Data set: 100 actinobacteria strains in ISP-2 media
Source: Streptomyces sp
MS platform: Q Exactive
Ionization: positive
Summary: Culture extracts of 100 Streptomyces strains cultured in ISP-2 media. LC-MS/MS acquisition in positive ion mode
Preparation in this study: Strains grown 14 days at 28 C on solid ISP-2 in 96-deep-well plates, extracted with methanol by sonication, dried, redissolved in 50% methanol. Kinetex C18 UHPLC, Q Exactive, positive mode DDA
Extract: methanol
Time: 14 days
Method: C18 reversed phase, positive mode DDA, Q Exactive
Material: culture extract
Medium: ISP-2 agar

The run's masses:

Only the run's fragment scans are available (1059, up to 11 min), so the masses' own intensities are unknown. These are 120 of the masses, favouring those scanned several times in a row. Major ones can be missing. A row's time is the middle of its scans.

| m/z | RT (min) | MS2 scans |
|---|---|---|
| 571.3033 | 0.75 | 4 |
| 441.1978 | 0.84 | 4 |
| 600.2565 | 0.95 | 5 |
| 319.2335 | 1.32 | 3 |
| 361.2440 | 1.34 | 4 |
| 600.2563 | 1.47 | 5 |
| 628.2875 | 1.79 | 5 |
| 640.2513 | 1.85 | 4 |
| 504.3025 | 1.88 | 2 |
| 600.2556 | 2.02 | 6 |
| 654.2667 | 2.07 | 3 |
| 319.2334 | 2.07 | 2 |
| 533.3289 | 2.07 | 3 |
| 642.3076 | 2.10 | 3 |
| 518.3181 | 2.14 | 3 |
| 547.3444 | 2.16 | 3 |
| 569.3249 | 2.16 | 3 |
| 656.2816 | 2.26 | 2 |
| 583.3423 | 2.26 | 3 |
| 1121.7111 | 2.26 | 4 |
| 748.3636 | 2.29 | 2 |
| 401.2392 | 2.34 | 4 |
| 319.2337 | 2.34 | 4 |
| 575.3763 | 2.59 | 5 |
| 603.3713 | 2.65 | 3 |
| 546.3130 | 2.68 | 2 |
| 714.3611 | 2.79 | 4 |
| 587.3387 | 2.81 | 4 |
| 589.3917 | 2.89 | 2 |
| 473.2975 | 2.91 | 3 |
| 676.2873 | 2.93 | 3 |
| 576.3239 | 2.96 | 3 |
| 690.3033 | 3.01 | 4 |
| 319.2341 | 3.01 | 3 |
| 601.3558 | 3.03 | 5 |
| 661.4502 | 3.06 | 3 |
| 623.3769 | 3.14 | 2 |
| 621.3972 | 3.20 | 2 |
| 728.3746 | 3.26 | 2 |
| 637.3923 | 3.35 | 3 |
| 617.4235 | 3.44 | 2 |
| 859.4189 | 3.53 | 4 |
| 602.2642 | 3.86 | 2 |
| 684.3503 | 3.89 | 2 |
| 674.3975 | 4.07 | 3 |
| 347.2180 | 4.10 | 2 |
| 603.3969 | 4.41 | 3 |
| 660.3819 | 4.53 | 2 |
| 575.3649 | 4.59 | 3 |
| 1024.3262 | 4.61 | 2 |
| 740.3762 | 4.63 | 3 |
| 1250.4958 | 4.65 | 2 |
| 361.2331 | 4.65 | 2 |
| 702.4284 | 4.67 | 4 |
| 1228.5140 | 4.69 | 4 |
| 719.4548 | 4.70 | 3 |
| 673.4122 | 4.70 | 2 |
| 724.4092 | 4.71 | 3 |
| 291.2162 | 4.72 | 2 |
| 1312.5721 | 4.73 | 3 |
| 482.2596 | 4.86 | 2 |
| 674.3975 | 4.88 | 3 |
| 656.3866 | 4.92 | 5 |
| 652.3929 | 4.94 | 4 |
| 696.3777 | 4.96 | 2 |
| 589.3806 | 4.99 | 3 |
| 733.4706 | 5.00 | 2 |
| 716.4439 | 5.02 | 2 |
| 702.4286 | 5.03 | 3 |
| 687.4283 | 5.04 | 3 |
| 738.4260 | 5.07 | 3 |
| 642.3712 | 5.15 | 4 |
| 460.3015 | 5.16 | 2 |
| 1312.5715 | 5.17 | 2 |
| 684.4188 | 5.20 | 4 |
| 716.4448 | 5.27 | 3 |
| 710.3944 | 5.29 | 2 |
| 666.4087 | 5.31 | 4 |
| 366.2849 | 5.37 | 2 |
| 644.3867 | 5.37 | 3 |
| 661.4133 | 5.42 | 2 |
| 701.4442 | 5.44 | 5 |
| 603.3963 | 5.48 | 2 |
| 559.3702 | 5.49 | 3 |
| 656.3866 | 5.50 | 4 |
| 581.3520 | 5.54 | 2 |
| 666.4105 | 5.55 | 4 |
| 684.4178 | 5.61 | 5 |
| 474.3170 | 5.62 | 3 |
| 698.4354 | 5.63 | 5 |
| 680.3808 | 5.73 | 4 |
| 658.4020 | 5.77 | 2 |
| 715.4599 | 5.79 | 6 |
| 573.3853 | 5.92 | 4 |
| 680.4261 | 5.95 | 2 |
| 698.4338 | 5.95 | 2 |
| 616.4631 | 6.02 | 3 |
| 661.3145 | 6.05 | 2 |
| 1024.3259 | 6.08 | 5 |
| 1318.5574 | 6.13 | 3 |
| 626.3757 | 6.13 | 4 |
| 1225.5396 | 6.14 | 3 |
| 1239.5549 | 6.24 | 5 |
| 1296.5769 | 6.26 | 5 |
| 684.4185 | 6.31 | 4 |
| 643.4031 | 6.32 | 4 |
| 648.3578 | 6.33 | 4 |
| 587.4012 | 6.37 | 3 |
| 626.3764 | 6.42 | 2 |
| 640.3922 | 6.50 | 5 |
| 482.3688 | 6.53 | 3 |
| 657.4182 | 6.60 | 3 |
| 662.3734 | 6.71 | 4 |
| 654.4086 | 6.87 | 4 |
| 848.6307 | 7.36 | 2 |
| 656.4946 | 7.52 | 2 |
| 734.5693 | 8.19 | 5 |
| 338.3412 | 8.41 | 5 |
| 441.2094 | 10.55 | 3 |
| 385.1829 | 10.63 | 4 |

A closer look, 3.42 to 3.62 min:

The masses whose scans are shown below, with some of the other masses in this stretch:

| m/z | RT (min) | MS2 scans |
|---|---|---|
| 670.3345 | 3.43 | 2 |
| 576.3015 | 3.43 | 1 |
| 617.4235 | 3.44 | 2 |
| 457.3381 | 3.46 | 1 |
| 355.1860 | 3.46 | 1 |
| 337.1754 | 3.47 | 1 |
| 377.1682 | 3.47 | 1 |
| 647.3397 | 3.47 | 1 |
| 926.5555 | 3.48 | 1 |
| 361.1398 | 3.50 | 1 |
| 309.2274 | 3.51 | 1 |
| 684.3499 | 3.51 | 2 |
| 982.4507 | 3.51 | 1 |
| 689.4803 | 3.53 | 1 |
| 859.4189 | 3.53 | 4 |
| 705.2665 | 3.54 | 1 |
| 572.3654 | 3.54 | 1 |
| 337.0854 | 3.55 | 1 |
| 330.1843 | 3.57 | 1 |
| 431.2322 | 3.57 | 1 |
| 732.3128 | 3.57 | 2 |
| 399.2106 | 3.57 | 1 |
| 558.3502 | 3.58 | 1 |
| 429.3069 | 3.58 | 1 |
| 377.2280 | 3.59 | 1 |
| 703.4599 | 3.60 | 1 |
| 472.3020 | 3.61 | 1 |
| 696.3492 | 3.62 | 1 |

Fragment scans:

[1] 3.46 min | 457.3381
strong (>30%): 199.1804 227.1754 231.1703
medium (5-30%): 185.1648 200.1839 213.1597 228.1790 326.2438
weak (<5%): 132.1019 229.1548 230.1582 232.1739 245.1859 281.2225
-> Likely formula C23H44N4O5 ([M+H]+, ion C23H45N4O5+). Estimated probability 1.00.
Peak assignments: 132.1019 = C6H14NO2+; 185.1648 = C10H21N2O+; 199.1804 = C11H23N2O+; 213.1597 = C11H21N2O2+; 227.1754 = C12H23N2O2+; 231.1703 = C11H23N2O3+; 245.1859 = C12H25N2O3+; 326.2438 = C17H32N3O3+

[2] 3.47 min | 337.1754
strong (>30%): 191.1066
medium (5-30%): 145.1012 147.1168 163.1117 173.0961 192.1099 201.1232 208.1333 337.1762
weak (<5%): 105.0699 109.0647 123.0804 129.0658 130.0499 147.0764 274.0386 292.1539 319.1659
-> Likely formula C17H24N2O5 ([M+H]+, ion C17H25N2O5+). Estimated probability 0.84.
Possible structures for C17H24N2O5 [M+H]+ (probability): CCC1C=C(C(=O)NC(CCC(N)=O)C(=O)O)C2CCC(=O)C2C1 (in silico), p=13%; other, p=87%
Peak assignments: 105.0699 = C8H9+; 130.0499 = C5H8NO3+; 145.1012 = C11H13+; 147.1168 = C11H15+; 163.1117 = C11H15O+; 173.0961 = C12H13O+; 191.1066 = C12H15O2+; 208.1333 = C12H18NO2+; 337.1762 = precursor

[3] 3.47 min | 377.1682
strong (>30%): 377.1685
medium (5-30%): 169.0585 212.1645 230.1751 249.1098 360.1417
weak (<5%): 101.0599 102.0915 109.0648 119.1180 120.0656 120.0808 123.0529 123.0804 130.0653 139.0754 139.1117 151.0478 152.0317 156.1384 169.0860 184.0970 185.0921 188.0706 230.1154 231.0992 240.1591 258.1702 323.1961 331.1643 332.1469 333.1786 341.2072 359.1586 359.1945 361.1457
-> Likely formula C17H26N2O6 ([M+Na]+, ion C17H26N2NaO6+). Estimated probability 0.99. Class: Carboxylic acids and derivatives.
Peak assignments: 102.0915 = C5H12NO+; 120.0656 = C4H10NO3+; 120.0808 = C8H10N+; 123.0529 = C4H8N2NaO+; 123.0804 = C8H11O+; 139.1117 = C9H15O+; 151.0478 = C5H8N2NaO2+; 152.0317 = C5H7NNaO3+; 156.1384 = C9H18NO+; 169.0585 = C5H10N2NaO3+; 169.0860 = C9H13O3+; 184.0970 = C9H14NO3+; 185.0921 = C8H13N2O3+; 212.1645 = C12H22NO2+; 230.1154 = C12H17NNaO2+; 230.1751 = C12H24NO3+; 231.0992 = C12H16NaO3+; 240.1591 = C13H22NO3+; 249.1098 = C12H18NaO4+; 258.1702 = C13H24NO4+; 331.1643 = C16H24N2NaO4+ (CH2O2 lost); 332.1469 = C16H23NNaO5+ (CH3NO lost); 359.1586 = C17H24N2NaO5+ (H2O lost); 360.1417 = C17H23NNaO6+ (NH3 lost); 377.1685 = precursor

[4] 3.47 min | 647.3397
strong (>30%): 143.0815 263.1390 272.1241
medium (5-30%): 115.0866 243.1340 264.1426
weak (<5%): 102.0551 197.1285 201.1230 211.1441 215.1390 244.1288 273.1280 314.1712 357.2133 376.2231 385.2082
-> Likely formula C31H46N6O9 ([M+H]+, ion C31H47N6O9+). Estimated probability 0.73.
Possible structures for C31H46N6O9 [M+H]+ (probability): CCC(C)C1NC(=O)C(CCC(N)=O)N(C)C(=O)C(CCC(=O)O)NC(=O)C(C(C)C)NC(=O)C(Cc2ccc(O)cc2)NC1=O (in silico), p=8%; CC(C)CC1NC(=O)C(CCC(=O)O)NC(=O)C(CCC(N)=O)N(C)C(=O)C(Cc2ccc(O)cc2)NC(=O)C(C(C)C)NC1=O (in silico), p=5%; CCC(C)C1NC(=O)C(C)NC(=O)C(CCC(=O)O)NC(=O)C(C)NC(=O)C(CCCN)NC(=O)C(Cc2ccccc2)OC1=O (in silico), p=3%; other, p=84%
Peak assignments: 115.0866 = C5H11N2O+; 143.0815 = C6H11N2O2+; 243.1340 = C11H19N2O4+; 263.1390 = C14H19N2O3+; 272.1241 = C11H18N3O5+; 385.2082 = C17H29N4O6+

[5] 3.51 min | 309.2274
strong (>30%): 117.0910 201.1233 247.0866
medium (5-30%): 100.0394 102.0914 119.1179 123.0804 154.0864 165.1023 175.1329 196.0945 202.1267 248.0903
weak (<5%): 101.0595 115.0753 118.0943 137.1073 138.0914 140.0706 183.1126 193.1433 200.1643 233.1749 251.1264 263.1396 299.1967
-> Ion formula C15H33O6+; adduct and structure open. A better scan would help confirm this. Much of the strong signal is not assigned to this ion.

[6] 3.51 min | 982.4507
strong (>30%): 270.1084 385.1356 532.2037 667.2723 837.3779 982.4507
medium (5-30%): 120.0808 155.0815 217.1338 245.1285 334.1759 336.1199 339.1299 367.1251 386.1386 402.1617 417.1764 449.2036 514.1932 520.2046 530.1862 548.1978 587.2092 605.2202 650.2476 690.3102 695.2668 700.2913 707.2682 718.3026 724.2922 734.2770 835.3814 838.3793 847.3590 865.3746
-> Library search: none. Formula: undetermined. Small ions: 155.0815 C7H11N2O2+, 120.0808 C8H10N+.

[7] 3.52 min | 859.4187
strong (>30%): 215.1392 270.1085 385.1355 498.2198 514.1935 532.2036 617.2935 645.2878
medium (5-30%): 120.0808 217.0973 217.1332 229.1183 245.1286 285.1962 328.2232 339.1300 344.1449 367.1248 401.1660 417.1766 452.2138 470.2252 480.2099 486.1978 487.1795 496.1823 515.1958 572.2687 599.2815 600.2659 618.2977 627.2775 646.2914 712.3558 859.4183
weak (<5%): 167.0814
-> Tentative composition C40H59N8O13+. Estimated probability 0.61.
Peak assignments: 120.0808 = C8H10N+; 167.0814 = C8H11N2O2+; 215.1392 = C10H19N2O3+; 217.0973 = C12H13N2O2+; 217.1332 = C13H17N2O+; 229.1183 = C10H17N2O4+; 245.1286 = C14H17N2O2+; 270.1085 = C11H16N3O5+; 285.1962 = C18H25N2O+; 712.3558 = C36H50N5O10+; 859.4183 = precursor

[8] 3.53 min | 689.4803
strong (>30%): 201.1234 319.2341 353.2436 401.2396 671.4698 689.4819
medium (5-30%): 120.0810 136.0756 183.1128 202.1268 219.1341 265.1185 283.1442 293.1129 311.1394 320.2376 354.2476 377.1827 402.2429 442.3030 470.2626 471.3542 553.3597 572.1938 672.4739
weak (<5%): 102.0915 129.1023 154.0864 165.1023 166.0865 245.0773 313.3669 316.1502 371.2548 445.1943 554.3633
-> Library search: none. Formula candidates: C33H65N6O9+ 0.64. Top candidate: [M+H]+ of C33H64N6O9. If C33H65N6O9+: peaks explained: 671.4698 C33H63N6O8+, 471.3542 C24H47N4O5+, 401.2396 C18H33N4O6+, 377.1827 C18H25N4O5+, 319.2341 C14H31N4O4+, 316.1502 C13H22N3O6+, 311.1394 C18H19N2O3+, 293.1129 C14H17N2O5+, 283.1442 C17H19N2O2+, 219.1341 C9H19N2O4+, 183.1128 C9H15N2O2+, 166.0865 C9H12NO2+, 165.1023 C9H13N2O+, 154.0864 C8H12NO2+, 136.0756 C8H10NO+, 120.0810 C8H10N+, 102.0915 C5H12NO+. Mass differences fit H2O to 671.4698.

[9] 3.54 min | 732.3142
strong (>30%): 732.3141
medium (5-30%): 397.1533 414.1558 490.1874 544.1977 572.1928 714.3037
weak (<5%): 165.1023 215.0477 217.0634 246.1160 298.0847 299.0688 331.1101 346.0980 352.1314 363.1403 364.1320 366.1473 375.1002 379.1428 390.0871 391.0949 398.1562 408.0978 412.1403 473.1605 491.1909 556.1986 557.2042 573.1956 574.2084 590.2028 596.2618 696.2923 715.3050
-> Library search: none. Formula: undetermined. Mass differences fit H2O to 714.3037, 2 H2O to 696.2923. Small ions: 165.1023 C9H13N2O+.

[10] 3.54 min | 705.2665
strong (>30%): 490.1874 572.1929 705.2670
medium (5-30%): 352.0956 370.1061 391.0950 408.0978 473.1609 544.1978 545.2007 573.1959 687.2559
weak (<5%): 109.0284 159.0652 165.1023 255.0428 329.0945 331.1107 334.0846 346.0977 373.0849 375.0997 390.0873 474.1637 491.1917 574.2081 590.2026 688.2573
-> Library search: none. Formula candidates: C34H42FN2O13+ 0.71; C37H41N2O12+ 0.16; C34H45N2O12S+ 0.10. Top candidate: [M+H]+ of C34H41FN2O13. If C34H42FN2O13+: assigned ions: 687.2559 C34H40FN2O12+, 473.1609 C25H26FO8+, 391.0950 C18H16FN2O7+, 375.0997 C18H16FN2O6+. Mass differences fit H2O to 687.2559.

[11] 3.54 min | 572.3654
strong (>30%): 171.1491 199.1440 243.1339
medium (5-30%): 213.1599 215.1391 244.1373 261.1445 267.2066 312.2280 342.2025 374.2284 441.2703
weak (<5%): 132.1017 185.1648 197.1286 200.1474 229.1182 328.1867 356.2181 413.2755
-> Likely formula C27H49N5O8 ([M+H]+, ion C27H50N5O8+). Estimated probability 0.99. Class: Carboxylic acids and derivatives.
Peak assignments: 171.1491 = C9H19N2O+; 199.1440 = C10H19N2O2+; 213.1599 = C11H21N2O2+; 215.1391 = C10H19N2O3+; 243.1339 = C11H19N2O4+; 261.1445 = C11H21N2O5+; 267.2066 = C15H27N2O2+; 312.2280 = C16H30N3O3+; 342.2025 = C16H28N3O5+; 356.2181 = C17H30N3O5+; 374.2284 = C17H32N3O6+; 441.2703 = C21H37N4O6+

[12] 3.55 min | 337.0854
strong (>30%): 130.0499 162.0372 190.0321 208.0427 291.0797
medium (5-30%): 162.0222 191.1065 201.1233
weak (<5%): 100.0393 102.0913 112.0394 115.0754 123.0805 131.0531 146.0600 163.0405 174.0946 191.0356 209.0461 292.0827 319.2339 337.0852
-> Likely formula C15H16N2O5S ([M+H]+, ion C15H17N2O5S+). Estimated probability 0.94.
Peak assignments: 130.0499 = C5H8NO3+; 162.0222 = C5H8NO3S+; 162.0372 = C9H8NS+; 190.0321 = C10H8NOS+; 191.1065 = C12H15O2+; 208.0427 = C10H10NO2S+; 291.0797 = C14H15N2O3S+ (CH2O2 lost); 337.0852 = precursor

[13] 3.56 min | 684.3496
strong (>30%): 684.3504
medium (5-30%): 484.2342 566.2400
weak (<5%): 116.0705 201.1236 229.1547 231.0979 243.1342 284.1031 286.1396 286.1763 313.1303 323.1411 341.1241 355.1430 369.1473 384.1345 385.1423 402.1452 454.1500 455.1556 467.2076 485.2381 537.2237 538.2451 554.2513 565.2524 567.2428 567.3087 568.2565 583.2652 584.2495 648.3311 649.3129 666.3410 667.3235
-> The ion is best explained as C34H47FN7O7+.
Peak assignments: 116.0705 = C5H10NO2+; 229.1547 = C11H21N2O3+; 384.1345 = C20H19FN3O4+; 537.2237 = C27H30FN6O5+; 554.2513 = C27H33FN7O5+; 566.2400 = C29H33FN5O6+; 568.2565 = C29H35FN5O6+; 583.2652 = C29H36FN6O6+; 584.2495 = C29H35FN5O7+; 648.3311 = C34H43FN7O5+ (2 H2O lost); 649.3129 = C34H42FN6O6+ (H2O + NH3 lost); 666.3410 = C34H45FN7O6+ (H2O lost); 667.3235 = C34H44FN6O7+ (NH3 lost); 684.3504 = precursor

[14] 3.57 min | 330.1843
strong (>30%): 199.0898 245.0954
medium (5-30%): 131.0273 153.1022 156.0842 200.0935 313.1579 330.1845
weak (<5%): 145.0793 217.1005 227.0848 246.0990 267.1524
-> Tentative composition C15H28N3O3S+. Estimated probability 0.81.
Peak assignments: 131.0273 = C4H7N2OS+; 153.1022 = C8H13N2O+; 156.0842 = C8H14NS+; 199.0898 = C9H15N2OS+; 227.0848 = C10H15N2O2S+; 245.0954 = C10H17N2O3S+ (C5H11N lost); 313.1579 = C15H25N2O3S+ (NH3 lost); 330.1845 = precursor

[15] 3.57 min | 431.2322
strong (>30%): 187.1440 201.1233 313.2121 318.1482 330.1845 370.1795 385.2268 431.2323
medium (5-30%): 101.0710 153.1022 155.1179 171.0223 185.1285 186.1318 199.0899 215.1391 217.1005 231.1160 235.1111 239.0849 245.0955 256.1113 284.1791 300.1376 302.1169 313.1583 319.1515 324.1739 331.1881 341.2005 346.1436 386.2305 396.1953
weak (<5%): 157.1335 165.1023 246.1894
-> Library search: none. Formula candidates: C19H35N4O5S+ 0.42. Mass differences fit H2O + NH3 to 396.1953, CH2O2 to 385.2268. Small ions: 155.1179 C8H15N2O+, 153.1022 C8H13N2O+, 101.0710 C4H9N2O+.

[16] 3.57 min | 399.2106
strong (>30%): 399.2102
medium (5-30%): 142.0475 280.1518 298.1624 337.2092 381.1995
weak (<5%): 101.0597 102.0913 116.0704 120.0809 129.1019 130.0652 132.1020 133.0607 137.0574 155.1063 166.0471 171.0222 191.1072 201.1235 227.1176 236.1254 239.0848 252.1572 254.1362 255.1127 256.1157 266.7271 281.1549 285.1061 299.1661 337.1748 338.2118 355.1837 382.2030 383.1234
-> Tentative composition C17H32N2NaO7+. Estimated probability 0.84.
Peak assignments: 101.0597 = C5H9O2+; 142.0475 = C4H9NNaO3+; 155.1063 = C9H15O2+; 166.0471 = C6H9NNaO3+; 191.1072 = C12H15O2+; 227.1176 = C14H15N2O+; 236.1254 = C11H19NNaO3+; 252.1572 = C12H23NNaO3+; 254.1362 = C11H21NNaO4+; 256.1157 = C10H19NNaO5+; 280.1518 = C13H23NNaO4+; 285.1061 = C10H18N2NaO6+; 298.1624 = C13H25NNaO5+; 337.2092 = C16H30N2NaO4+ (CH2O3 lost); 355.1837 = C15H28N2NaO6+ (C2H4O lost); 381.1995 = C17H30N2NaO6+ (H2O lost); 399.2102 = precursor

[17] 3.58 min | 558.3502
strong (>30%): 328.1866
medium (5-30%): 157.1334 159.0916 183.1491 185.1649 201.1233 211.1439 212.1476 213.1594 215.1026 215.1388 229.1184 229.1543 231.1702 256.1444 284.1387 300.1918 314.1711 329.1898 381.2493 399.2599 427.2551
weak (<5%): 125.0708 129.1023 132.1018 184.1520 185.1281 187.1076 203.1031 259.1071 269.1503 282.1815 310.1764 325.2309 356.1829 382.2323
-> Tentative composition C26H48N5O8+. Estimated probability 0.81.
Peak assignments: 125.0708 = C6H9N2O+; 129.1023 = C6H13N2O+; 157.1334 = C8H17N2O+; 159.0916 = C10H11N2+; 183.1491 = C10H19N2O+; 185.1649 = C10H21N2O+; 211.1439 = C11H19N2O2+; 213.1594 = C11H21N2O2+; 215.1026 = C9H15N2O4+; 215.1388 = C10H19N2O3+; 229.1184 = C10H17N2O4+; 229.1543 = C11H21N2O3+; 231.1702 = C11H23N2O3+; 256.1444 = C15H18N3O+; 284.1387 = C16H18N3O2+; 300.1918 = C14H26N3O4+; 314.1711 = C14H24N3O5+; 328.1866 = C15H26N3O5+; 399.2599 = C19H35N4O5+; 427.2551 = C20H35N4O6+

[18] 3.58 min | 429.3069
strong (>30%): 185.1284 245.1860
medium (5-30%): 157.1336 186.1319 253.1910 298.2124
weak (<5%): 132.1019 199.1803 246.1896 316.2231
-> Likely formula C21H40N4O5 ([M+H]+, ion C21H41N4O5+). Estimated probability 0.98. Class: Polypeptides.
Peak assignments: 157.1336 = C8H17N2O+; 185.1284 = C9H17N2O2+; 245.1860 = C12H25N2O3+; 253.1910 = C14H25N2O2+; 298.2124 = C15H28N3O3+

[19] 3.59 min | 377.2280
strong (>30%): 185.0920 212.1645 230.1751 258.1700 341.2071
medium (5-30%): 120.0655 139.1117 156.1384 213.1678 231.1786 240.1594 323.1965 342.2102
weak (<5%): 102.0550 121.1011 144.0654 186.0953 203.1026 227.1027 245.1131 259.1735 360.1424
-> Likely formula C17H32N2O7 ([M+H]+, ion C17H33N2O7+). Estimated probability 0.70. Class: Carboxylic acids and derivatives.
Peak assignments: 120.0655 = C4H10NO3+; 139.1117 = C9H15O+; 144.0654 = C6H10NO3+; 156.1384 = C9H18NO+; 185.0920 = C8H13N2O3+; 212.1645 = C12H22NO2+; 230.1751 = C12H24NO3+; 240.1594 = C13H22NO3+; 258.1700 = C13H24NO4+; 323.1965 = C17H27N2O4+ (3 H2O lost); 341.2071 = C17H29N2O5+ (2 H2O lost)

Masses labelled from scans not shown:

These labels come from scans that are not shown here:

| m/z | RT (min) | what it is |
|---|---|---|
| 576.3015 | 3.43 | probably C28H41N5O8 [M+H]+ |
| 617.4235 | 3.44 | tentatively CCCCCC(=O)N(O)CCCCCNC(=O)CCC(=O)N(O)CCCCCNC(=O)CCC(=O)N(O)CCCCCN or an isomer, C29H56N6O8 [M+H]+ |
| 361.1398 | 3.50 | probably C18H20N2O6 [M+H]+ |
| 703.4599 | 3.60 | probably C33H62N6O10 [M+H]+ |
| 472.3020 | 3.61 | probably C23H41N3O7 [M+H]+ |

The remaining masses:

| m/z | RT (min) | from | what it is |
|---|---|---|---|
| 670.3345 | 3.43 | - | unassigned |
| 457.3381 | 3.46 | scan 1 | probably C23H44N4O5 [M+H]+ |
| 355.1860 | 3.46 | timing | probably [M+H]+ of the molecule that gives 377.1682 (C17H26N2O6) |
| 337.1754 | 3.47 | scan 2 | probably C17H24N2O5 [M+H]+ |
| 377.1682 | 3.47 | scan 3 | probably C17H26N2O6 [M+Na]+ |
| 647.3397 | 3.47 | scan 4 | probably C31H46N6O9 [M+H]+ |
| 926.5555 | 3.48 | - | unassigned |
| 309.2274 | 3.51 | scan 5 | probably C15H33O6+ (the spectrum may be mixed) |
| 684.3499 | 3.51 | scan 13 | C34H47FN7O7+ |
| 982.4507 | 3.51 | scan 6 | unassigned |
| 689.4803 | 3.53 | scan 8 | unassigned |
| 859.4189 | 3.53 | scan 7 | tentatively C40H59N8O13+ |
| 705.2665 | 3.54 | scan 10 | unassigned |
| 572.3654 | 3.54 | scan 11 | probably C27H49N5O8 [M+H]+ |
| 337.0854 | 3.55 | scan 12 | probably C15H16N2O5S [M+H]+ |
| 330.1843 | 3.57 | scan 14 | tentatively C15H28N3O3S+ |
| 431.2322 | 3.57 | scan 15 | unassigned |
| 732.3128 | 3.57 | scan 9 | unassigned |
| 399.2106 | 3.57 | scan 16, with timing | probably [M+Na]+ of the molecule that gives 377.2280 (C17H32N2O7) |
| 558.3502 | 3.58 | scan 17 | tentatively C26H48N5O8+ |
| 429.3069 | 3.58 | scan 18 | probably C21H40N4O5 [M+H]+ |
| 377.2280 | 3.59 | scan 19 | probably C17H32N2O7 [M+H]+ |
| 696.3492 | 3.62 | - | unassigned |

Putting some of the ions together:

- At 3.47 min, 2 masses probably come from one molecule, C17H26N2O6: 377.1682 [M+Na]+ and 355.1860 [M+H]+.
- At 3.59 min, 2 masses probably come from one molecule, C17H32N2O7: 377.2280 [M+H]+ and 399.2106 [M+Na]+.